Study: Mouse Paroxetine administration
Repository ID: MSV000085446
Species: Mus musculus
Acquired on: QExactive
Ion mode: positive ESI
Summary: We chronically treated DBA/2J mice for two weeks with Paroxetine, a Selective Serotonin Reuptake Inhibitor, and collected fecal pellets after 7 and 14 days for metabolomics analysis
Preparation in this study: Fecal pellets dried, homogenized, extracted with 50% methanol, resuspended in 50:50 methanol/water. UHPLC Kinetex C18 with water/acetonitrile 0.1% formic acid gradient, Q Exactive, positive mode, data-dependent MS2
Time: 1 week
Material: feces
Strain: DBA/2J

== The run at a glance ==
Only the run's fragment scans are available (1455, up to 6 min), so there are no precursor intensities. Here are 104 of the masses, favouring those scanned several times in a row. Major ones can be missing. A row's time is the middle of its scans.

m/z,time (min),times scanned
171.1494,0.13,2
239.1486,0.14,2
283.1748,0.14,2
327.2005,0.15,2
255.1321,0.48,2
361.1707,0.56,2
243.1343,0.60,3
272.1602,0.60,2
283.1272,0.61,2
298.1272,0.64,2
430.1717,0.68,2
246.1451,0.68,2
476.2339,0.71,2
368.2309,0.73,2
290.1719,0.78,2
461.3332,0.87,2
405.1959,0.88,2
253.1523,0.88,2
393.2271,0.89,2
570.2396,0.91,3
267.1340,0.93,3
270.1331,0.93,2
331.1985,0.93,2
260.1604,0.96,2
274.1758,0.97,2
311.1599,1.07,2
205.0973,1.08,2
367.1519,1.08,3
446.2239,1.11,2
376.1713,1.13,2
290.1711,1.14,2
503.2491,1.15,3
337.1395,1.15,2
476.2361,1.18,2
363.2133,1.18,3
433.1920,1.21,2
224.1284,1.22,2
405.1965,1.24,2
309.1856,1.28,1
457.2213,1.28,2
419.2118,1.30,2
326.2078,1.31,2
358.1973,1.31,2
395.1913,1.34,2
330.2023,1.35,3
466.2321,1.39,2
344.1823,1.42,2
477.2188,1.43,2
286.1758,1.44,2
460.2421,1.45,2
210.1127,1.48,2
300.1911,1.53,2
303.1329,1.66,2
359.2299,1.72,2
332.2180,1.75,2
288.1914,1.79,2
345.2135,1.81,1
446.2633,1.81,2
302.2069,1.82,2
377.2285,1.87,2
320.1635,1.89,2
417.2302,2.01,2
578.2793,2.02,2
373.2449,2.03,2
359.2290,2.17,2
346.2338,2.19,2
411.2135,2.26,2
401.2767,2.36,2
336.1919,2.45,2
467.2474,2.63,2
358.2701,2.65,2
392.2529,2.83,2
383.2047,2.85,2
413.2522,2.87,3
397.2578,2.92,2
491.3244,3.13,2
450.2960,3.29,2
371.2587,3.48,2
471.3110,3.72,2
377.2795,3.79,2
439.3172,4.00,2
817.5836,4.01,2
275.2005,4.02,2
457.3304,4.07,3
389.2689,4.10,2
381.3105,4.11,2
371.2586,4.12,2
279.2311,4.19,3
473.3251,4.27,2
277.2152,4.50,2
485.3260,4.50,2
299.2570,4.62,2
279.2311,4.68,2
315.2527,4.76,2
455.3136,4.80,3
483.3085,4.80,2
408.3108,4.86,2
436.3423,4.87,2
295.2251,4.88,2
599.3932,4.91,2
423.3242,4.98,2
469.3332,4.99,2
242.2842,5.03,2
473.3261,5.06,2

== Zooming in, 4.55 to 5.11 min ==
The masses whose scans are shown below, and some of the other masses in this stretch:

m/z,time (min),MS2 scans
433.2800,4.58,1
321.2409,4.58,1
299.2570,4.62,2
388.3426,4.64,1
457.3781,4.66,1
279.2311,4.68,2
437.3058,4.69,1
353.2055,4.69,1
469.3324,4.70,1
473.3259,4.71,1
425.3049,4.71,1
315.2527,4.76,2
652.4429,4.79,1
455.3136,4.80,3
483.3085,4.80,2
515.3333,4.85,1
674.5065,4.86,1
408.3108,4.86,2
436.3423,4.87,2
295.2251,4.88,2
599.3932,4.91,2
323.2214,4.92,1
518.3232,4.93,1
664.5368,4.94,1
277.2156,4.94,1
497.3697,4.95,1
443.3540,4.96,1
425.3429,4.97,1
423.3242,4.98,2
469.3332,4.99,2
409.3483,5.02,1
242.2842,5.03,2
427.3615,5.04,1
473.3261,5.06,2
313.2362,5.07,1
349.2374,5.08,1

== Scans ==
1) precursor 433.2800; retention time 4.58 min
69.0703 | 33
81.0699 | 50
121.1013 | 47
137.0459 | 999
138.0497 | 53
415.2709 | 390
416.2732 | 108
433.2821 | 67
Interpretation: Best ion formula, uncertain: C23H37N4O4+. Confidence 0.66.
Fragment ions: 433.2821: C23H37N4O4+ (precursor); 415.2709: C23H35N4O3+ (loss of H2O); 137.0459: C5H5N4O+; 121.1013: C9H13+; 81.0699: C6H9+

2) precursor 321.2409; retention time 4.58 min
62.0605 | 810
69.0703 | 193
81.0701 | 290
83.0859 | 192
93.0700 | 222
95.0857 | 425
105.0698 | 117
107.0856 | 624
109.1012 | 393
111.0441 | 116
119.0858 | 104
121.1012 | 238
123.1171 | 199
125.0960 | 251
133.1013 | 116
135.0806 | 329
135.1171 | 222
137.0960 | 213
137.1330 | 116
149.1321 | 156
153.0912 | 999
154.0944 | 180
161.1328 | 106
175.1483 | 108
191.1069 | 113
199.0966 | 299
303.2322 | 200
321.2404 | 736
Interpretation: The ion is C20H33O3+. Confidence 1.00.
Fragment ions: 321.2404: C20H33O3+ (precursor); 303.2322: C20H31O2+ (loss of H2O); 191.1069: C12H15O2+ (loss of C8H18O); 175.1483: C13H19+ (loss of C7H14O3); 161.1328: C12H17+ (loss of C8H16O3); 153.0912: C9H13O2+ (loss of C11H20O); 149.1321: C11H17+ (loss of C9H16O3); 137.1330: C10H17+ (loss of C10H16O3); 137.0960: C9H13O+ (loss of C11H20O2); 135.1171: C10H15+ (loss of C10H18O3); 135.0806: C9H11O+ (loss of C11H22O2); 133.1013: C10H13+ (loss of C10H20O3); 125.0960: C8H13O+ (loss of C12H20O2); 123.1171: C9H15+ (loss of C11H18O3); 121.1012: C9H13+; 119.0858: C9H11+; 111.0441: C6H7O2+; 109.1012: C8H13+; 107.0856: C8H11+; 105.0698: C8H9+; 95.0857: C7H11+; 93.0700: C7H9+; 83.0859: C6H11+; 81.0701: C6H9+; 69.0703: C5H9+

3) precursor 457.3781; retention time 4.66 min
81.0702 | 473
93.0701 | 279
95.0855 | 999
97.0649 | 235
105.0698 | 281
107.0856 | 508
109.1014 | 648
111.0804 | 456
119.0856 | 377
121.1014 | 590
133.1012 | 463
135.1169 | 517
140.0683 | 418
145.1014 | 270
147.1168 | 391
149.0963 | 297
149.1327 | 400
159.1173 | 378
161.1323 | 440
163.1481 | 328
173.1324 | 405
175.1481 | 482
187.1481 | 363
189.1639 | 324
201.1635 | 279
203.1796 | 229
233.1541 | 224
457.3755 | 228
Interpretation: Tentative formulas, best first: C29H49N2O2+ 0.48. Low-mass fragments fit 173.1324 C13H17+, 163.1481 C12H19+, 161.1323 C12H17+, 159.1173 C12H15+, 149.1327 C11H17+, 147.1168 C11H15+, 145.1014 C11H13+, 135.1169 C10H15+, 133.1012 C10H13+, 121.1014 C9H13+, 119.0856 C9H11+, 109.1014 C8H13+, 107.0856 C8H11+, 105.0698 C8H9+, 95.0855 C7H11+, 93.0701 C7H9+, 81.0702 C6H9+.

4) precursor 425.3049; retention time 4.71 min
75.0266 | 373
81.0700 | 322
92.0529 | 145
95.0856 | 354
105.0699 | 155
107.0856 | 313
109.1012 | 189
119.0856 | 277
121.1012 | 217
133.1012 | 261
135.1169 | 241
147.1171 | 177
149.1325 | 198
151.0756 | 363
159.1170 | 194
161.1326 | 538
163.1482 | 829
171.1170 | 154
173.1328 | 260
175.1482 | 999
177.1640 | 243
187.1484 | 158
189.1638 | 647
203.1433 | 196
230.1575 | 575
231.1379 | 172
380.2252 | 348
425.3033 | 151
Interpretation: The ion is C28H41O3+. Confidence 0.96.
Fragment ions: 425.3033: C28H41O3+ (precursor); 231.1379: C15H19O2+ (loss of C13H22O); 203.1433: C14H19O+; 189.1638: C14H21+; 187.1484: C14H19+; 177.1640: C13H21+; 175.1482: C13H19+; 173.1328: C13H17+; 171.1170: C13H15+; 163.1482: C12H19+; 161.1326: C12H17+; 159.1170: C12H15+; 151.0756: C9H11O2+; 149.1325: C11H17+; 147.1171: C11H15+; 135.1169: C10H15+; 133.1012: C10H13+; 121.1012: C9H13+; 119.0856: C9H11+; 109.1012: C8H13+; 107.0856: C8H11+; 105.0699: C8H9+; 95.0856: C7H11+; 81.0700: C6H9+

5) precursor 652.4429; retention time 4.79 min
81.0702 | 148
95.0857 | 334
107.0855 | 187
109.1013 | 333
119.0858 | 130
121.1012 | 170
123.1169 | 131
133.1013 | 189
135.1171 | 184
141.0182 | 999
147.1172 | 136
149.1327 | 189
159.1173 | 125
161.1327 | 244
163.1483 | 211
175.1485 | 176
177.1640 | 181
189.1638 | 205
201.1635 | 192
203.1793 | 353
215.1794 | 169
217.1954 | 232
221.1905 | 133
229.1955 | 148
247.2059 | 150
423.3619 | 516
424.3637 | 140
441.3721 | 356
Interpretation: Ion C36H62NO9+, likely [M+NH4]+ of C36H58O9; structure open. Confidence 0.96.
Fragment ions: 441.3721: C30H49O2+; 423.3619: C30H47O+; 247.2059: C17H27O+; 229.1955: C17H25+; 221.1905: C15H25O+; 217.1954: C16H25+; 215.1794: C16H23+; 203.1793: C15H23+; 201.1635: C15H21+; 189.1638: C14H21+; 177.1640: C13H21+; 175.1485: C13H19+; 163.1483: C12H19+; 161.1327: C12H17+; 159.1173: C12H15+; 149.1327: C11H17+; 147.1172: C11H15+; 141.0182: C6H5O4+; 135.1171: C10H15+; 133.1013: C10H13+; 123.1169: C9H15+; 121.1012: C9H13+; 119.0858: C9H11+; 109.1013: C8H13+; 107.0855: C8H11+; 95.0857: C7H11+; 81.0702: C6H9+

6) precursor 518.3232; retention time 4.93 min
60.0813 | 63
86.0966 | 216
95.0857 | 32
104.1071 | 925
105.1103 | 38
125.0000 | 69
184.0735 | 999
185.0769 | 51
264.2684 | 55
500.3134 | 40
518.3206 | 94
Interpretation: Level 3: LPC 18:3 | C26H48NO7P | [M+H]+. Double-bond position and branching are not determined.
Fragment ions: 518.3206: C26H49NO7P+ (precursor); 264.2684: C18H34N+; 184.0735: C5H15NO4P+; 125.0000: C2H6O4P+; 104.1071: C5H14NO+; 86.0966: C5H12N+; 60.0813: C3H10N+

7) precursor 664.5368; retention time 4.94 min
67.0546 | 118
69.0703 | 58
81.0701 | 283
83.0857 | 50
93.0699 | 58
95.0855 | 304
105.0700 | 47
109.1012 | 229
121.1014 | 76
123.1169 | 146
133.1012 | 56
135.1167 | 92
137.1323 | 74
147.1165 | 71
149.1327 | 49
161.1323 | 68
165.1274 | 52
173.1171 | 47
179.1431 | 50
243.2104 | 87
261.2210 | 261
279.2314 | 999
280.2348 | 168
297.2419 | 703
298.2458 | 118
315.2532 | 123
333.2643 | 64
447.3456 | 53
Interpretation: Ion C36H74NO9+, likely [M+NH4]+ of C36H70O9; structure open. Confidence 0.94. Class: Fatty Acyls.
Fragment ions: 333.2643: C18H37O5+; 315.2532: C18H35O4+; 297.2419: C18H33O3+; 279.2314: C18H31O2+; 261.2210: C18H29O+; 243.2104: C18H27+; 179.1431: C12H19O+; 173.1171: C9H17O3+; 165.1274: C11H17O+; 161.1323: C12H17+; 149.1327: C11H17+; 147.1165: C11H15+; 137.1323: C10H17+; 135.1167: C10H15+; 133.1012: C10H13+; 123.1169: C9H15+; 121.1014: C9H13+; 109.1012: C8H13+; 105.0700: C8H9+; 95.0855: C7H11+; 93.0699: C7H9+; 83.0857: C6H11+; 81.0701: C6H9+; 69.0703: C5H9+; 67.0546: C5H7+

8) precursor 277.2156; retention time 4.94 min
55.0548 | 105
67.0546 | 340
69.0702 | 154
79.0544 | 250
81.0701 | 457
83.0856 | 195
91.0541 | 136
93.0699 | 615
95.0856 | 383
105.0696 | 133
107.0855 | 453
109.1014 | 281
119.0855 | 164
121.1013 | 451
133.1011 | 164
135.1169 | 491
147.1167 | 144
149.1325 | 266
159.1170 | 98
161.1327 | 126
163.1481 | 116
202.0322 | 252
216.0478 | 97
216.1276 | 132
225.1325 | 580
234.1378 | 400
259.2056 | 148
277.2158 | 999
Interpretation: The ion is C18H29O2+. Confidence 1.00.
Fragment ions: 277.2158: C18H29O2+ (precursor); 259.2056: C18H27O+ (loss of H2O); 163.1481: C12H19+ (loss of C6H10O2); 161.1327: C12H17+ (loss of C6H12O2); 159.1170: C12H15+ (loss of C6H14O2); 149.1325: C11H17+ (loss of C7H12O2); 147.1167: C11H15+ (loss of C7H14O2); 135.1169: C10H15+ (loss of C8H14O2); 133.1011: C10H13+ (loss of C8H16O2); 121.1013: C9H13+ (loss of C9H16O2); 119.0855: C9H11+ (loss of C9H18O2); 109.1014: C8H13+ (loss of C10H16O2); 107.0855: C8H11+ (loss of C10H18O2); 105.0696: C8H9+ (loss of C10H20O2); 95.0856: C7H11+ (loss of C11H18O2); 93.0699: C7H9+ (loss of C11H20O2); 91.0541: C7H7+ (loss of C11H22O2); 83.0856: C6H11+ (loss of C12H18O2); 81.0701: C6H9+ (loss of C12H20O2); 79.0544: C6H7+ (loss of C12H22O2); 69.0702: C5H9+; 67.0546: C5H7+; 55.0548: C4H7+

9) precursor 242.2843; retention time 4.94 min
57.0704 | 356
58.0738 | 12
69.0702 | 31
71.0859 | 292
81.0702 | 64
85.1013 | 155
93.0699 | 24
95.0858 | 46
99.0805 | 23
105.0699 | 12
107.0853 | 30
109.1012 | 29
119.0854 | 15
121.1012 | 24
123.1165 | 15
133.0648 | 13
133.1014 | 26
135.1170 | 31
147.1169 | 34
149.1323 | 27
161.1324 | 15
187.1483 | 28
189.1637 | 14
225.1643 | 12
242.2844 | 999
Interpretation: The ion is C16H36N+. Confidence 1.00. Class: Organonitrogen compounds.
Fragment ions: 242.2844: C16H36N+ (precursor); 85.1013: C6H13+ (loss of C10H23N); 71.0859: C5H11+ (loss of C11H25N); 69.0702: C5H9+; 57.0704: C4H9+ (loss of C12H27N)

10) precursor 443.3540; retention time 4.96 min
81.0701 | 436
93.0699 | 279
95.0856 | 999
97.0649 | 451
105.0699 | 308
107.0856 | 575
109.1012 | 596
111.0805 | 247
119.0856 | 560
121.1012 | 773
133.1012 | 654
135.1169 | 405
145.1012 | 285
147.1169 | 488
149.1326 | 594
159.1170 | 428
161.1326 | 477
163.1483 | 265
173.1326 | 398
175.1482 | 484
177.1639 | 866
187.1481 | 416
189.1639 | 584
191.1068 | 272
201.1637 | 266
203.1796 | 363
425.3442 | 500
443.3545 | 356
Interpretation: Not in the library, but it fragments like 22-Hydoxy-2-hopen-1-one (CC(C)(O)C1CCC2(C)C1CCC1(C)C2CCC2C3(C)C(=O)C=CC(C)(C)C3CCC21C) offset by +1.9793 = +O -CH2. So [M+H]+ of C29H46O3. The scaffold is a hypothesis.
Fragment ions: 443.3545: C29H47O3+ (precursor); 425.3442: C29H45O2+ (loss of H2O); 203.1796: C15H23+; 201.1637: C15H21+; 189.1639: C14H21+; 187.1481: C14H19+; 177.1639: C13H21+; 175.1482: C13H19+; 173.1326: C13H17+; 163.1483: C12H19+; 161.1326: C12H17+; 159.1170: C12H15+; 149.1326: C11H17+; 147.1169: C11H15+; 145.1012: C11H13+; 135.1169: C10H15+; 133.1012: C10H13+; 121.1012: C9H13+; 119.0856: C9H11+; 111.0805: C7H11O+; 109.1012: C8H13+; 107.0856: C8H11+; 105.0699: C8H9+; 97.0649: C6H9O+; 95.0856: C7H11+; 93.0699: C7H9+; 81.0701: C6H9+

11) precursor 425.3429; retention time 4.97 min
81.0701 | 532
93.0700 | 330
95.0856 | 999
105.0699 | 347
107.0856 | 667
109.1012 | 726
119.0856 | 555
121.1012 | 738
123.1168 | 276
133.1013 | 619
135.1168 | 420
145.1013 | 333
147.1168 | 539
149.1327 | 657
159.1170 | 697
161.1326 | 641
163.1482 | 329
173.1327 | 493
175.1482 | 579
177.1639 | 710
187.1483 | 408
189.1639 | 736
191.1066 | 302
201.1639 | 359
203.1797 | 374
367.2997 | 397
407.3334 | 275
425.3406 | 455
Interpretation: Appears at about the same time as scan 10, and the two masses fit one molecule, C29H46O3, as [M+H]+ there and [M+H-H2O]+ here. That would make the ion C29H45O2+.
Fragment ions: 425.3406: C29H45O2+ (precursor); 407.3334: C29H43O+ (loss of H2O); 203.1797: C15H23+; 201.1639: C15H21+; 189.1639: C14H21+; 187.1483: C14H19+; 177.1639: C13H21+; 175.1482: C13H19+; 173.1327: C13H17+; 163.1482: C12H19+; 161.1326: C12H17+; 159.1170: C12H15+; 149.1327: C11H17+; 147.1168: C11H15+; 145.1013: C11H13+; 135.1168: C10H15+; 133.1013: C10H13+; 123.1168: C9H15+; 121.1012: C9H13+; 119.0856: C9H11+; 109.1012: C8H13+; 107.0856: C8H11+; 105.0699: C8H9+; 95.0856: C7H11+; 93.0700: C7H9+; 81.0701: C6H9+

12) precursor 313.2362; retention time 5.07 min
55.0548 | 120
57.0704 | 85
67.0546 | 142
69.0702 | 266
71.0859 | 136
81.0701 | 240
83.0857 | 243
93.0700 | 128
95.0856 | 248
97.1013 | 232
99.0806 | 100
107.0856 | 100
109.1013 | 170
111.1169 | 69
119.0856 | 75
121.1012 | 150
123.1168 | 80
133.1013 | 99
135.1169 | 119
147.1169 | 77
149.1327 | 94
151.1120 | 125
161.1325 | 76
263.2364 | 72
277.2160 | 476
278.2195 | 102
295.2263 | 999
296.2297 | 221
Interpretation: Level 3: related to FA 18:2, with +O2 (+31.9898 Da). Likely C18H32O4, observed as [M+H]+. Likely change: two more oxygens. The formula is firmer than the structure.
Fragment ions: 295.2263: C18H31O3+ (loss of H2O); 277.2160: C18H29O2+ (loss of 2 H2O); 161.1325: C12H17+; 151.1120: C10H15O+ (loss of C8H18O3); 149.1327: C11H17+ (loss of C7H16O4); 147.1169: C11H15+; 135.1169: C10H15+ (loss of C8H18O4); 133.1013: C10H13+; 123.1168: C9H15+ (loss of C9H18O4); 121.1012: C9H13+ (loss of C9H20O4); 119.0856: C9H11+; 111.1169: C8H15+; 109.1013: C8H13+; 107.0856: C8H11+; 99.0806: C6H11O+; 97.1013: C7H13+; 95.0856: C7H11+; 93.0700: C7H9+; 83.0857: C6H11+; 81.0701: C6H9+; 71.0859: C5H11+; 69.0702: C5H9+; 67.0546: C5H7+; 57.0704: C4H9+

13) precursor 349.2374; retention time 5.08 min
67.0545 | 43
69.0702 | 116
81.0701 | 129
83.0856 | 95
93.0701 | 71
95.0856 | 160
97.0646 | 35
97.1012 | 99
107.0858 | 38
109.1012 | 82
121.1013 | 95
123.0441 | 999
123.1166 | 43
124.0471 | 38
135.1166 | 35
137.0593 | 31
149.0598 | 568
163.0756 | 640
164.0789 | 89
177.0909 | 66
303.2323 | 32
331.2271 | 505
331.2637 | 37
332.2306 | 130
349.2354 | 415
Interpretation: The ion is C21H33O4+. Confidence 0.99.
Fragment ions: 349.2354: C21H33O4+ (precursor); 331.2271: C21H31O3+ (loss of H2O); 177.0909: C11H13O2+ (loss of C10H20O2); 163.0756: C10H11O2+ (loss of C11H22O2); 149.0598: C9H9O2+; 123.1166: C9H15+; 123.0441: C7H7O2+; 121.1013: C9H13+; 109.1012: C8H13+; 97.1012: C7H13+; 95.0856: C7H11+; 93.0701: C7H9+; 83.0856: C6H11+; 81.0701: C6H9+; 69.0702: C5H9+; 67.0545: C5H7+

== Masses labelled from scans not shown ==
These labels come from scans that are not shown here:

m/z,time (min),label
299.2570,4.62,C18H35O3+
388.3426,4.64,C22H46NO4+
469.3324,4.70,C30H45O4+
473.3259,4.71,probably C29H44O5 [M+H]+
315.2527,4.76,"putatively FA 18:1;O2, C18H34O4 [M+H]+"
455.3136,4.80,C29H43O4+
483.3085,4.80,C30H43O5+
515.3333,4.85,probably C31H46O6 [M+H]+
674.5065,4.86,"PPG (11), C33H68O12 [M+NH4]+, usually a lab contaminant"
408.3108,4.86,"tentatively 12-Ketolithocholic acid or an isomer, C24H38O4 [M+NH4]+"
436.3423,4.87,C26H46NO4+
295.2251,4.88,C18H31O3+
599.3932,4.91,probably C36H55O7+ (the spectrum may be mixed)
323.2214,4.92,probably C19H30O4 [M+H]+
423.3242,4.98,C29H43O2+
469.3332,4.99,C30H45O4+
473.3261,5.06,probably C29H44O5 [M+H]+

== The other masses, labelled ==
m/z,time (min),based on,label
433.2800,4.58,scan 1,tentatively C23H37N4O4+
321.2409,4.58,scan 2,C20H33O3+
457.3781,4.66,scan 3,no label
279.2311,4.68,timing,probably [M+H-2H2O]+ of the molecule that gives 315.2527 (putatively FA 18:1;O2)
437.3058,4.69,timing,probably [M+H-2H2O]+ of the molecule that gives 473.3259 (C29H44O5)
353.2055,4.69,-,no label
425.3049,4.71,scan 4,C28H41O3+
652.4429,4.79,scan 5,probably C36H58O9 [M+NH4]+
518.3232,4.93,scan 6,"LPC 18:3, C26H48NO7P [M+H]+"
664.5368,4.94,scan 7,probably C36H70O9 [M+NH4]+
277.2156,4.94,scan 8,C18H29O2+
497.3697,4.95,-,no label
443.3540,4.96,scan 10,probably C29H46O3 [M+H]+
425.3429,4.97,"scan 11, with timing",probably [M+H-H2O]+ of the molecule that gives 443.3540 (C29H46O3)
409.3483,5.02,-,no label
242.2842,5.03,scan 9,C16H36N+
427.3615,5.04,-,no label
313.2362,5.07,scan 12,probably C18H32O4 [M+H]+
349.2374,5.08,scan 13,C21H33O4+

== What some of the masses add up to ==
- At 4.71 min, 2 masses probably come from one molecule, C29H44O5: 473.3259 [M+H]+ and 437.3058 [M+H-2H2O]+.
- At 4.76 min, 2 masses probably come from one molecule, putatively FA 18:1;O2 (C18H34O4): 315.2527 [M+H]+ and 279.2311 [M+H-2H2O]+.
- At 4.96 min, 2 masses probably come from one molecule, C29H46O3: 443.3540 [M+H]+ and 425.3429 [M+H-H2O]+.